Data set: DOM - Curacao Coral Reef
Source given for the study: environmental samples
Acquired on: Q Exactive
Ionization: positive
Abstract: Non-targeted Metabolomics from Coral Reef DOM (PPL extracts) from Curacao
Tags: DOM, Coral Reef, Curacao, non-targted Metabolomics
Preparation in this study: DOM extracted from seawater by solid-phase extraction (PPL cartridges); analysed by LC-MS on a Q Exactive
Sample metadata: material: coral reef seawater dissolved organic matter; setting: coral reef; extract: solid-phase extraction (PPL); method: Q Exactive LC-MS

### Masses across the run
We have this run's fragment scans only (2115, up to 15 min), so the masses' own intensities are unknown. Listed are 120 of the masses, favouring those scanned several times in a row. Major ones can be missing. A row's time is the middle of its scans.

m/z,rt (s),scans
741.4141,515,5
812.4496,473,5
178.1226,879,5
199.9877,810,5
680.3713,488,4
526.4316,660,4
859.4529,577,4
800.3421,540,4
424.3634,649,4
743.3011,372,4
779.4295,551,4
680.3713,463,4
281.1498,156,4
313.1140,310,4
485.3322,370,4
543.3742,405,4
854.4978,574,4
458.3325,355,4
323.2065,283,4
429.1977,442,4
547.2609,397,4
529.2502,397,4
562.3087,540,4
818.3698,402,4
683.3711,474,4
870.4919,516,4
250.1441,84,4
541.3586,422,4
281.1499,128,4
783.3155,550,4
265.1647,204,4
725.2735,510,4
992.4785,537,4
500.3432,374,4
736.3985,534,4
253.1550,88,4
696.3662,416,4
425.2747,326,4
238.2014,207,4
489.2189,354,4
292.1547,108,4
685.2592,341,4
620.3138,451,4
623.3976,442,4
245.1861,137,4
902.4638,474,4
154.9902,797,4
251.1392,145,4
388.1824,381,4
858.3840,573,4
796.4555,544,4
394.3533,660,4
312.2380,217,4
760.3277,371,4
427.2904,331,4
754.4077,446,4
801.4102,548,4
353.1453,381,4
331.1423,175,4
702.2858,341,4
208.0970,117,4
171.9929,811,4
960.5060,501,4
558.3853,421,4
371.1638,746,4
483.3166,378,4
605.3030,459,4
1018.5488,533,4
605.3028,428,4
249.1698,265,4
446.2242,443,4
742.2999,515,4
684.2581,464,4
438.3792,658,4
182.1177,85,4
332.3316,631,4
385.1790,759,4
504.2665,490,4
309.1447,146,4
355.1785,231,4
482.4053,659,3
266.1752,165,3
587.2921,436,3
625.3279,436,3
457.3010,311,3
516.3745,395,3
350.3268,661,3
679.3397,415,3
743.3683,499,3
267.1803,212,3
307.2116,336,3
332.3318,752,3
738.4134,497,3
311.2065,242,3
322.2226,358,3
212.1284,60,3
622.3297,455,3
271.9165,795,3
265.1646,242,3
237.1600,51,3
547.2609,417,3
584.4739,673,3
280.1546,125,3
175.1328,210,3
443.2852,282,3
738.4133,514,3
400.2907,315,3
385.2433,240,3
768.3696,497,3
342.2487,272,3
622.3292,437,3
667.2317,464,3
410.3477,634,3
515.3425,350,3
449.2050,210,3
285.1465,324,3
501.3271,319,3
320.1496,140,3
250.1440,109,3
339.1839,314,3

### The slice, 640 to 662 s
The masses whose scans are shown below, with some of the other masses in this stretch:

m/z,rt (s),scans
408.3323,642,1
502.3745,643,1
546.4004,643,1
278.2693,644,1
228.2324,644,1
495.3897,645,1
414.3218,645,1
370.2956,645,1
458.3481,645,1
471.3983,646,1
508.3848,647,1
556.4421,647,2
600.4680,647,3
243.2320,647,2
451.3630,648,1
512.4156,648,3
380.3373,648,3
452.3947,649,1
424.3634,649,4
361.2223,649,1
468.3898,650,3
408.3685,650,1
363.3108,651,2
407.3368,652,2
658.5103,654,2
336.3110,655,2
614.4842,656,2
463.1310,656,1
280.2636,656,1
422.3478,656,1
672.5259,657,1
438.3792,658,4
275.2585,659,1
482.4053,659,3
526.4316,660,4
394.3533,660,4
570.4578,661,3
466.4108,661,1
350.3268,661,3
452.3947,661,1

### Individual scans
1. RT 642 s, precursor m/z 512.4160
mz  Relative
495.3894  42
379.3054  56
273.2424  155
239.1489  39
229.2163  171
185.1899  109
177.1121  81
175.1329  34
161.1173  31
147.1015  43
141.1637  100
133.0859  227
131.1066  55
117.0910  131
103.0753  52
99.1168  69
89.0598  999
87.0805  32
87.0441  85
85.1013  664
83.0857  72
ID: [M+NH4]+ of C26H54O8; a weak lead is Dodecylheptaglycol, CCCCCCCCCCCCOCCOCCOCCOCCOCCOCCOCCO or something close to it. Estimated probability 0.51.
Peak formulas, by exact mass: 495.3894 = C26H55O8+ loss of NH3; 379.3054 = C20H43O6+ loss of C6H15NO2; 273.2424 = C16H33O3+; 229.2163 = C14H29O2+; 185.1899 = C12H25O+; 177.1121 = C8H17O4+; 147.1015 = C7H15O3+; 141.1637 = C10H21+; 133.0859 = C6H13O3+; 131.1066 = C7H15O2+; 117.0910 = C6H13O2+; 103.0753 = C5H11O2+; 99.1168 = C7H15+; 89.0598 = C4H9O2+; 87.0441 = C4H7O2+; 85.1013 = C6H13+; 83.0857 = C6H11+

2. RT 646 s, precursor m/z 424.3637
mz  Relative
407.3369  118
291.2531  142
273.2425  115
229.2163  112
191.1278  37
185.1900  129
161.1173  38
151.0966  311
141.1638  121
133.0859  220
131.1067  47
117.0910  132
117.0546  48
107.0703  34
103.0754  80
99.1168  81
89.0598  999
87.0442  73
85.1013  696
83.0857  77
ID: Likely Laureth-5, CCCCCCCCCCCCOCCOCCOCCOCCOCCO or a close isomer (C22H46O6, [M+NH4]+). Estimated probability 0.71.
Peak formulas, by exact mass: 407.3369 = C22H47O6+ loss of NH3; 291.2531 = C16H35O4+ loss of C6H15NO2; 229.2163 = C14H29O2+; 185.1900 = C12H25O+; 151.0966 = C6H15O4+; 141.1638 = C10H21+; 131.1067 = C7H15O2+; 117.0910 = C6H13O2+; 117.0546 = C5H9O3+; 103.0754 = C5H11O2+; 99.1168 = C7H15+; 87.0442 = C4H7O2+; 85.1013 = C6H13+; 83.0857 = C6H11+

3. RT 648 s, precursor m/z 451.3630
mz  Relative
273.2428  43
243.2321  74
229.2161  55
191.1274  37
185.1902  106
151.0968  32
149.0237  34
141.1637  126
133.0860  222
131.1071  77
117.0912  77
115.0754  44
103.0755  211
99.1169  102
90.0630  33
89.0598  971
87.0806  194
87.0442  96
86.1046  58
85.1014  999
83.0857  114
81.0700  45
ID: C24H51O7+; most likely C24H50O7 as [M+H]+. No structure assigned. Estimated probability 0.95.
Peak formulas, by exact mass: 273.2428 = C16H33O3+ loss of C8H18O4; 243.2321 = C15H31O2+; 229.2161 = C14H29O2+; 185.1902 = C12H25O+; 141.1637 = C10H21+; 131.1071 = C7H15O2+; 117.0912 = C6H13O2+; 115.0754 = C6H11O2+; 103.0755 = C5H11O2+; 99.1169 = C7H15+; 87.0806 = C5H11O+; 87.0442 = C4H7O2+; 85.1014 = C6H13+; 83.0857 = C6H11+; 81.0700 = C6H9+

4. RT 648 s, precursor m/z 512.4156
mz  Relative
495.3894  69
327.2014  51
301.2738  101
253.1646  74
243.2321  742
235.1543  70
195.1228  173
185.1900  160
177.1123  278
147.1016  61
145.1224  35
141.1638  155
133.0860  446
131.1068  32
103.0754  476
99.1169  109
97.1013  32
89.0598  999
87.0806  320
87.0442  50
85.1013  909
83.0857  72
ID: C26H58NO8+; most likely C26H54O8 as [M+NH4]+. No structure assigned. Estimated probability 0.98.
Ranked candidates for C26H54O8 [M+NH4]+: CCCCCCCCCCOCCOCC(C)OCC(C)OCCOCCOCCOCCO (in silico) (0.12); other (0.88)
Peak formulas, by exact mass: 495.3894 = C26H55O8+ loss of NH3; 327.2014 = C14H31O8+ loss of C12H27N; 253.1646 = C11H25O6+; 243.2321 = C15H31O2+; 235.1543 = C11H23O5+; 195.1228 = C8H19O5+; 185.1900 = C12H25O+; 177.1123 = C8H17O4+; 147.1016 = C7H15O3+; 141.1638 = C10H21+; 133.0860 = C6H13O3+; 103.0754 = C5H11O2+; 99.1169 = C7H15+; 89.0598 = C4H9O2+; 87.0806 = C5H11O+; 87.0442 = C4H7O2+; 85.1013 = C6H13+; 83.0857 = C6H11+

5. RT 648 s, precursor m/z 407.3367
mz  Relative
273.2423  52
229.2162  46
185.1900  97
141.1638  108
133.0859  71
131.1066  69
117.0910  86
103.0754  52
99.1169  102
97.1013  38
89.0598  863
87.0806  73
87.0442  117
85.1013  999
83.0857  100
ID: Appears at about the same time as scan 2, and the two masses fit one molecule, C22H46O6, as [M+NH4]+ there and [M+H]+ here. [M+H]+ of C22H46O6; a weak lead is Laureth-5, CCCCCCCCCCCCOCCOCCOCCOCCOCCO or something close to it. Estimated probability 0.50.
Peak formulas, by exact mass: 273.2423 = C16H33O3+ loss of C6H14O3; 229.2162 = C14H29O2+ loss of C8H18O4; 185.1900 = C12H25O+; 141.1638 = C10H21+; 131.1066 = C7H15O2+; 117.0910 = C6H13O2+; 103.0754 = C5H11O2+; 99.1169 = C7H15+; 87.0806 = C5H11O+; 87.0442 = C4H7O2+; 85.1013 = C6H13+; 83.0857 = C6H11+

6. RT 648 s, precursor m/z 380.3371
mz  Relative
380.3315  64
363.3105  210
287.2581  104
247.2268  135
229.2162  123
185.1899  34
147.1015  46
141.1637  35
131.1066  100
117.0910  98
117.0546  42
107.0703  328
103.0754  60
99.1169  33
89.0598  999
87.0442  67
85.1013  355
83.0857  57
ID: Likely 3,6,9,12-Tetraoxatetracosan-1-ol, CCCCCCCCCCCCOCCOCCOCCOCCO or a close isomer (C20H42O5, [M+NH4]+). Estimated probability 0.89.
Ranked candidates for C20H42O5 [M+NH4]+: 3,6,9,12-Tetraoxatetracosan-1-ol, CCCCCCCCCCCCOCCOCCOCCOCCO (0.32); CCCCCCCCCCOCCOCCOCC(C)OCC(C)O (in silico) (0.07); other (0.61)
Peak formulas, by exact mass: 363.3105 = C20H43O5+ loss of NH3; 287.2581 = C17H35O3+; 247.2268 = C14H31O3+ loss of C6H15NO2; 147.1015 = C7H15O3+; 131.1066 = C7H15O2+; 117.0910 = C6H13O2+; 117.0546 = C5H9O3+; 107.0703 = C4H11O3+; 103.0754 = C5H11O2+; 87.0442 = C4H7O2+; 85.1013 = C6H13+; 83.0857 = C6H11+

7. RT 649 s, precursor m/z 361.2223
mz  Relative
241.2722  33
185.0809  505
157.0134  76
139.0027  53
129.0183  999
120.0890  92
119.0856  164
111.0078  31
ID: C18H32O7, seen as [M+H]+. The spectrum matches Tributyl citrate, CCCCOC(=O)CC(O)(CC(=O)OCCCC)C(=O)OCCCC (MSI level 2).
Peak formulas, by exact mass: 185.0809 = C9H13O4+ loss of C9H20O3; 157.0134 = C6H5O5+; 129.0183 = C5H5O4+; 111.0078 = C5H3O3+

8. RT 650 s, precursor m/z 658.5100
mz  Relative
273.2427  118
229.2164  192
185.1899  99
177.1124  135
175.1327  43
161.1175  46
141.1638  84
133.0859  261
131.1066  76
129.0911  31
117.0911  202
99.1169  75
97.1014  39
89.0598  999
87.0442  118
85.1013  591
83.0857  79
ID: C33H72NO11+; most likely C33H68O11 as [M+NH4]+. No structure assigned. Estimated probability 0.95.
Ranked candidates for C33H68O11 [M+NH4]+: CCCCCCCCCCOCC(C)OCC(C)OCC(C)OCCOCCOCCOCCOCCOCCOCCO (0.47); C13-Alcohol-10-ethoxylate, CCCCCCCCCCCCCOCCOCCOCCOCCOCCOCCOCCOCCOCCOCCO (0.03); other (0.50)
Peak formulas, by exact mass: 273.2427 = C16H33O3+; 229.2164 = C14H29O2+; 185.1899 = C12H25O+; 177.1124 = C8H17O4+; 175.1327 = C9H19O3+; 161.1175 = C8H17O3+; 141.1638 = C10H21+; 133.0859 = C6H13O3+; 131.1066 = C7H15O2+; 117.0911 = C6H13O2+; 99.1169 = C7H15+; 89.0598 = C4H9O2+; 87.0442 = C4H7O2+; 85.1013 = C6H13+; 83.0857 = C6H11+

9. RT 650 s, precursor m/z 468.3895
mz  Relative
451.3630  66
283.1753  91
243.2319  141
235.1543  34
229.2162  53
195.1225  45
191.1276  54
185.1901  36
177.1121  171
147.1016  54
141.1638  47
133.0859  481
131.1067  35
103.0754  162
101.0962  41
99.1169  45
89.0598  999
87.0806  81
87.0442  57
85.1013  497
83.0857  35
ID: Comes out with scan 3, and together they fit one molecule, C24H50O7, as [M+H]+ there and [M+NH4]+ here. So this ion is probably C24H54NO7+.
Ranked candidates for C24H50O7 [M+NH4]+: CCCCCCCCCCOCC(C)OCC(C)OCCOCCOCCOCCO (in silico) (0.15); other (0.85)
Peak formulas, by exact mass: 451.3630 = C24H51O7+ loss of NH3; 283.1753 = C12H27O7+ loss of C12H27N; 243.2319 = C15H31O2+; 229.2162 = C14H29O2+; 195.1225 = C8H19O5+; 191.1276 = C9H19O4+; 147.1016 = C7H15O3+; 141.1638 = C10H21+; 103.0754 = C5H11O2+; 101.0962 = C6H13O+; 99.1169 = C7H15+; 87.0806 = C5H11O+; 87.0442 = C4H7O2+; 85.1013 = C6H13+

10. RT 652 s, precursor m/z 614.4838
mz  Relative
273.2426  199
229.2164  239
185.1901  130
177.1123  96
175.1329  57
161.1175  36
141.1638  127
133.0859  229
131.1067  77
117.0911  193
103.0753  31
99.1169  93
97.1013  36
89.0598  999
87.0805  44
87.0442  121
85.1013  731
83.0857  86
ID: C31H68NO10+; most likely C31H64O10 as [M+NH4]+. No structure assigned. Estimated probability 1.00. Class: Organooxygen compounds.
Ranked candidates for C31H64O10 [M+NH4]+: CCCCCCCCCCOCCOCCOCCOCCOCCOCCOCCOCCOCCOC(C)C (0.18); other (0.82)
Peak formulas, by exact mass: 273.2426 = C16H33O3+; 229.2164 = C14H29O2+; 185.1901 = C12H25O+; 177.1123 = C8H17O4+; 175.1329 = C9H19O3+; 141.1638 = C10H21+; 133.0859 = C6H13O3+; 131.1067 = C7H15O2+; 117.0911 = C6H13O2+; 99.1169 = C7H15+; 89.0598 = C4H9O2+; 87.0805 = C5H11O+; 87.0442 = C4H7O2+; 85.1013 = C6H13+; 83.0857 = C6H11+

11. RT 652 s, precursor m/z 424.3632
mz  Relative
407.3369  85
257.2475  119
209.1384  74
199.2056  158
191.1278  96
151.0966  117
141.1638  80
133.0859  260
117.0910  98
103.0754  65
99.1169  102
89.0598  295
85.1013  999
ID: [M+NH4]+ of C22H46O6; a weak lead is Laureth-5, CCCCCCCCCCCCOCCOCCOCCOCCOCCO or something close to it. Estimated probability 0.68.
Peak formulas, by exact mass: 407.3369 = C22H47O6+ loss of NH3; 209.1384 = C9H21O5+; 199.2056 = C13H27O+; 191.1278 = C9H19O4+; 151.0966 = C6H15O4+; 141.1638 = C10H21+; 117.0910 = C6H13O2+; 103.0754 = C5H11O2+; 99.1169 = C7H15+; 85.1013 = C6H13+

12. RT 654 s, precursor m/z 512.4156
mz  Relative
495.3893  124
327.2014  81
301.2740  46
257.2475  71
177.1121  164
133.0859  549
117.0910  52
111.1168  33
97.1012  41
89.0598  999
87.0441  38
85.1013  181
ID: [M+NH4]+ of C26H54O8; a weak lead is Dodecylheptaglycol, CCCCCCCCCCCCOCCOCCOCCOCCOCCOCCOCCO or something close to it. Estimated probability 0.56.
Peak formulas, by exact mass: 495.3893 = C26H55O8+ loss of NH3; 327.2014 = C14H31O8+ loss of C12H27N; 257.2475 = C16H33O2+; 177.1121 = C8H17O4+; 133.0859 = C6H13O3+; 117.0910 = C6H13O2+; 97.1012 = C7H13+; 89.0598 = C4H9O2+; 85.1013 = C6H13+

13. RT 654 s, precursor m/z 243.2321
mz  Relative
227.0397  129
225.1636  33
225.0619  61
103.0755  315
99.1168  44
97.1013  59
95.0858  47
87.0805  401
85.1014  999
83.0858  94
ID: C15H31O2+; most likely C15H30O2 as [M+H]+. No structure assigned. Estimated probability 0.76.
Peak formulas, by exact mass: 103.0755 = C5H11O2+ loss of C10H20; 99.1168 = C7H15+ loss of C8H16O2; 97.1013 = C7H13+ loss of C8H18O2; 95.0858 = C7H11+; 87.0805 = C5H11O+ loss of C10H20O; 85.1014 = C6H13+ loss of C9H18O2; 83.0858 = C6H11+ loss of C9H20O2

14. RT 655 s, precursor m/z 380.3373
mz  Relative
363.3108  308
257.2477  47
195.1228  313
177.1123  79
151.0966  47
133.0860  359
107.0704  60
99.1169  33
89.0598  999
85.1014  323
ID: Likely 3,6,9,12-Tetraoxatetracosan-1-ol, CCCCCCCCCCCCOCCOCCOCCOCCO or a close isomer (C20H42O5, [M+NH4]+). Estimated probability 0.83.
Peak formulas, by exact mass: 363.3108 = C20H43O5+ loss of NH3; 195.1228 = C8H19O5+ loss of C12H27N; 151.0966 = C6H15O4+; 107.0704 = C4H11O3+; 85.1014 = C6H13+

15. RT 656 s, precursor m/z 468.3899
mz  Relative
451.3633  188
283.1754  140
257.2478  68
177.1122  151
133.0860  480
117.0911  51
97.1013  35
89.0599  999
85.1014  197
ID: Comes out with scan 3, and the two masses fit one molecule, C24H50O7, as [M+H]+ there and [M+NH4]+ here. So this ion is probably C24H54NO7+.
Ranked candidates for C24H50O7 [M+NH4]+: Hexaethylene glycol monododecyl ether, CCCCCCCCCCCCOCCOCCOCCOCCOCCOCCO (0.33); CCCCCCCCCCC(C)OCCOCCOCCOCCOCCOCCO (in silico) (0.05); other (0.62)
Peak formulas, by exact mass: 451.3633 = C24H51O7+ loss of NH3; 283.1754 = C12H27O7+ loss of C12H27N; 257.2478 = C16H33O2+; 117.0911 = C6H13O2+; 85.1014 = C6H13+

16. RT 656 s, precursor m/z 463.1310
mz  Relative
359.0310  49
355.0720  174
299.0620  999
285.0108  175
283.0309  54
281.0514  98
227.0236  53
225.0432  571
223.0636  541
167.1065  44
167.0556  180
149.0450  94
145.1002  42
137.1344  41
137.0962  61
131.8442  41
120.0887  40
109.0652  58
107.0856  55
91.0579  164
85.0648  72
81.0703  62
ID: Likely siloxane background ion. Estimated probability 0.97.

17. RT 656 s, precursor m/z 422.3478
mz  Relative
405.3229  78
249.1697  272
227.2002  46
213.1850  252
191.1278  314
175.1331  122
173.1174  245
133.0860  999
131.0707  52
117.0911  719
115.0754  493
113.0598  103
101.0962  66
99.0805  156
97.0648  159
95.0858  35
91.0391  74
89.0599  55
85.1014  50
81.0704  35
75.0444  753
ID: Tentative composition C22H48NO6+. Estimated probability 0.89.
Peak formulas, by exact mass: 405.3229 = C22H45O6+ loss of NH3; 249.1697 = C12H25O5+ loss of C10H23NO; 227.2002 = C14H27O2+; 213.1850 = C13H25O2+; 191.1278 = C9H19O4+; 175.1331 = C9H19O3+; 173.1174 = C9H17O3+; 131.0707 = C6H11O3+; 117.0911 = C6H13O2+; 115.0754 = C6H11O2+; 113.0598 = C6H9O2+; 101.0962 = C6H13O+; 99.0805 = C6H11O+; 97.0648 = C6H9O+; 91.0391 = C3H7O3+; 85.1014 = C6H13+; 75.0444 = C3H7O2+

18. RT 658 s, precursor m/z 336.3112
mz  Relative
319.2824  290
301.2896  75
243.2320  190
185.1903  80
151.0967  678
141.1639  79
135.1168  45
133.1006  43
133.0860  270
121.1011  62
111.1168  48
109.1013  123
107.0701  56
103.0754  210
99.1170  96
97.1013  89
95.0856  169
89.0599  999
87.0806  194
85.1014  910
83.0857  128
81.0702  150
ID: [M+NH4]+ of C18H38O4; a weak lead is Triethylene Glycol Monododecyl Ether, CCCCCCCCCCCCOCCOCCOCCO or something close to it. Estimated probability 0.67.
Peak formulas, by exact mass: 243.2320 = C15H31O2+; 151.0967 = C6H15O4+ loss of C12H27N; 141.1639 = C10H21+; 135.1168 = C10H15+; 133.1006 = C10H13+; 121.1011 = C9H13+; 111.1168 = C8H15+; 109.1013 = C8H13+; 107.0701 = C4H11O3+; 103.0754 = C5H11O2+; 99.1170 = C7H15+; 97.1013 = C7H13+; 95.0856 = C7H11+; 87.0806 = C5H11O+; 85.1014 = C6H13+; 83.0857 = C6H11+; 81.0702 = C6H9+

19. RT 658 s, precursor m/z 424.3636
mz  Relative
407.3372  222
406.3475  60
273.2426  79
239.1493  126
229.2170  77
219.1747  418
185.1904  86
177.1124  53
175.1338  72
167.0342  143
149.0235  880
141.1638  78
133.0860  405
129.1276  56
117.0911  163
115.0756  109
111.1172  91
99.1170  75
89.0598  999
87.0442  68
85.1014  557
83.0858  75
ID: [M+NH4]+ of C22H46O6; a weak lead is Laureth-5, CCCCCCCCCCCCOCCOCCOCCOCCOCCO or something close to it. Estimated probability 0.65. Class: Organooxygen compounds.
Peak formulas, by exact mass: 407.3372 = C22H47O6+ loss of NH3; 239.1493 = C10H23O6+ loss of C12H27N; 229.2170 = C14H29O2+; 219.1747 = C15H23O+; 185.1904 = C12H25O+; 175.1338 = C9H19O3+; 141.1638 = C10H21+; 129.1276 = C8H17O+; 117.0911 = C6H13O2+; 115.0756 = C6H11O2+; 111.1172 = C8H15+; 99.1170 = C7H15+; 87.0442 = C4H7O2+; 85.1014 = C6H13+; 83.0858 = C6H11+

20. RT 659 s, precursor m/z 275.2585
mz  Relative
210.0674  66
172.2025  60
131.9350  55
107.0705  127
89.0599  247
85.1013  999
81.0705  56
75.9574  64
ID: C16H35O3+; most likely C16H34O3 as [M+H]+. No structure assigned. Estimated probability 0.97. Class: Organooxygen compounds.
Peak formulas, by exact mass: 107.0705 = C4H11O3+ loss of C12H24; 85.1013 = C6H13+ loss of C10H22O3; 81.0705 = C6H9+

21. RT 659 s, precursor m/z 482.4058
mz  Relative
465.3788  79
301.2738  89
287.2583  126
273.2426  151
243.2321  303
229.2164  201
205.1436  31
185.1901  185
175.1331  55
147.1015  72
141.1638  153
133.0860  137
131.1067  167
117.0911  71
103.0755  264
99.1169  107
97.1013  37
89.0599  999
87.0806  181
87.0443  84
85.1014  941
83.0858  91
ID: [M+NH4]+ of C25H52O7; a weak lead is CCCCCCCCCCCCCOCCOCCOCCOCCOCCOCCO or something close to it. Estimated probability 0.51.
Peak formulas, by exact mass: 465.3788 = C25H53O7+ loss of NH3; 243.2321 = C15H31O2+; 229.2164 = C14H29O2+; 185.1901 = C12H25O+; 175.1331 = C9H19O3+; 147.1015 = C7H15O3+; 141.1638 = C10H21+; 131.1067 = C7H15O2+; 117.0911 = C6H13O2+; 103.0755 = C5H11O2+; 99.1169 = C7H15+; 87.0806 = C5H11O+; 87.0443 = C4H7O2+; 85.1014 = C6H13+; 83.0858 = C6H11+

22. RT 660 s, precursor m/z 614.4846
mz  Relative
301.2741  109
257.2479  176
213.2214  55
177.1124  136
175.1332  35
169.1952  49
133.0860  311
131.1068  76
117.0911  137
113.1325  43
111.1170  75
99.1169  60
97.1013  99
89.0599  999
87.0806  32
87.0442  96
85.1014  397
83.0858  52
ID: C31H68NO10+; most likely C31H64O10 as [M+NH4]+. No structure assigned. Estimated probability 0.95. Class: Organooxygen compounds.
Ranked candidates for C31H64O10 [M+NH4]+: CCCCCCCCCCOCCOCCOCCOCCOCCOCCOCCOCCOCCOC(C)C (0.18); other (0.82)
Peak formulas, by exact mass: 301.2741 = C18H37O3+; 257.2479 = C16H33O2+; 213.2214 = C14H29O+; 177.1124 = C8H17O4+; 169.1952 = C12H25+; 133.0860 = C6H13O3+; 131.1068 = C7H15O2+; 117.0911 = C6H13O2+; 113.1325 = C8H17+; 111.1170 = C8H15+; 99.1169 = C7H15+; 97.1013 = C7H13+; 89.0599 = C4H9O2+; 87.0442 = C4H7O2+; 85.1014 = C6H13+; 83.0858 = C6H11+

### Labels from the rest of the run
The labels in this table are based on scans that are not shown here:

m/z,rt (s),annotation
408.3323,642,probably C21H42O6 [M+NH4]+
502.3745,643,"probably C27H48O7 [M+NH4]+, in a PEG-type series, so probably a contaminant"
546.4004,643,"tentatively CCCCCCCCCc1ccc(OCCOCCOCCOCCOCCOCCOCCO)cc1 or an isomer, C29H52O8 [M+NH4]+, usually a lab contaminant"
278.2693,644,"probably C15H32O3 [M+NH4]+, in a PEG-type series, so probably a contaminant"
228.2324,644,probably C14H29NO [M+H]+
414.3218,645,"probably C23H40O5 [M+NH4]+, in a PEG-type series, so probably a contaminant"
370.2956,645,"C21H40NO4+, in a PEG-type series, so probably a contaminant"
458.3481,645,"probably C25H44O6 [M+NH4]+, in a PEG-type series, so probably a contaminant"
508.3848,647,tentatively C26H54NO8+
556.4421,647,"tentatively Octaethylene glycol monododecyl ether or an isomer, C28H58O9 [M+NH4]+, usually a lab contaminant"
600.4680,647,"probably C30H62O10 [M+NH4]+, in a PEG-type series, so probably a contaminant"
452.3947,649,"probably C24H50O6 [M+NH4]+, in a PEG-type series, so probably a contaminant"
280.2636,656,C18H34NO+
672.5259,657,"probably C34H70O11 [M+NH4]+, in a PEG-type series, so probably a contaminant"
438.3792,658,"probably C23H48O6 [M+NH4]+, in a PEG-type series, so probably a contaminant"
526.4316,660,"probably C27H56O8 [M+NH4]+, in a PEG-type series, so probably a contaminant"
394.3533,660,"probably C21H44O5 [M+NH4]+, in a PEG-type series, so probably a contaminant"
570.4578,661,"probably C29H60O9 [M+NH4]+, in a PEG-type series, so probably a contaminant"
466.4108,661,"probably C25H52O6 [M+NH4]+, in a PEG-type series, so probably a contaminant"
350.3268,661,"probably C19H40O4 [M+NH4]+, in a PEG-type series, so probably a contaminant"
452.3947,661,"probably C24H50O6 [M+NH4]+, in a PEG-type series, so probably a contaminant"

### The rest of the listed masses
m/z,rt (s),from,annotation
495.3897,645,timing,"probably [M+H]+ of the molecule that gives 512.4156 (tentatively Dodecylheptaglycol or an isomer), usually a lab contaminant"
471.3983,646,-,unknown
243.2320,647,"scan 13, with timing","probably [M+H-H2O]+ of the molecule that gives 278.2693 (C15H32O3), in a PEG-type series, so probably a contaminant"
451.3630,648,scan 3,probably C24H50O7 [M+H]+
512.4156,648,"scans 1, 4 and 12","tentatively Dodecylheptaglycol or an isomer, C26H54O8 [M+NH4]+, usually a lab contaminant"
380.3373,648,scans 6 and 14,"likely 3,6,9,12-Tetraoxatetracosan-1-ol or an isomer, C20H42O5 [M+NH4]+, usually a lab contaminant"
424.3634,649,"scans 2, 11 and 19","likely Laureth-5 or an isomer, C22H46O6 [M+NH4]+, usually a lab contaminant"
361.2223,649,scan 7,"putatively Tributyl citrate, C18H32O7 [M+H]+, usually a lab contaminant"
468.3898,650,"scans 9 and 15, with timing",probably [M+NH4]+ of the molecule that gives 451.3630 (C24H50O7)
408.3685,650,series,"likely a PEG-type polymer or detergent, one of a series 44.026 Da apart in neutral mass"
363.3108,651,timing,"probably [M+H]+ of the molecule that gives 380.3373 (likely 3,6,9,12-Tetraoxatetracosan-1-ol or an isomer), usually a lab contaminant"
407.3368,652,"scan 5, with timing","probably [M+H]+ of the molecule that gives 424.3634 (likely Laureth-5 or an isomer), usually a lab contaminant"
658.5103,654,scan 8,"probably C33H68O11 [M+NH4]+, in a PEG-type series, so probably a contaminant"
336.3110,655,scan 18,"tentatively Triethylene Glycol Monododecyl Ether or an isomer, C18H38O4 [M+NH4]+, usually a lab contaminant"
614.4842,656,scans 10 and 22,"probably C31H64O10 [M+NH4]+, in a PEG-type series, so probably a contaminant"
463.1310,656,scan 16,probably a siloxane background ion
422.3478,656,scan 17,tentatively C22H48NO6+
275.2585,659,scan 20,probably C16H34O3 [M+H]+
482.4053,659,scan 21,"tentatively CCCCCCCCCCCCCOCCOCCOCCOCCOCCOCCO or an isomer, C25H52O7 [M+NH4]+, usually a lab contaminant"

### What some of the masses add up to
- At 644 s, 2 masses probably come from one molecule, C15H32O3, in a PEG-type series, so probably a contaminant: 278.2693 [M+NH4]+ and 243.2320 [M+H-H2O]+.
- At 648 s, 2 masses probably come from one molecule, C24H50O7: 451.3630 [M+H]+ and 468.3898 [M+NH4]+.
- At 648 s, 2 masses probably come from one molecule, tentatively Dodecylheptaglycol or an isomer (C26H54O8), usually a lab contaminant: 512.4156 [M+NH4]+ and 495.3897 [M+H]+.
- At 648 s, 2 masses probably come from one molecule, likely 3,6,9,12-Tetraoxatetracosan-1-ol or an isomer (C20H42O5), usually a lab contaminant: 380.3373 [M+NH4]+ and 363.3108 [M+H]+.
- At 649 s, 2 masses probably come from one molecule, likely Laureth-5 or an isomer (C22H46O6), usually a lab contaminant: 424.3634 [M+NH4]+ and 407.3368 [M+H]+.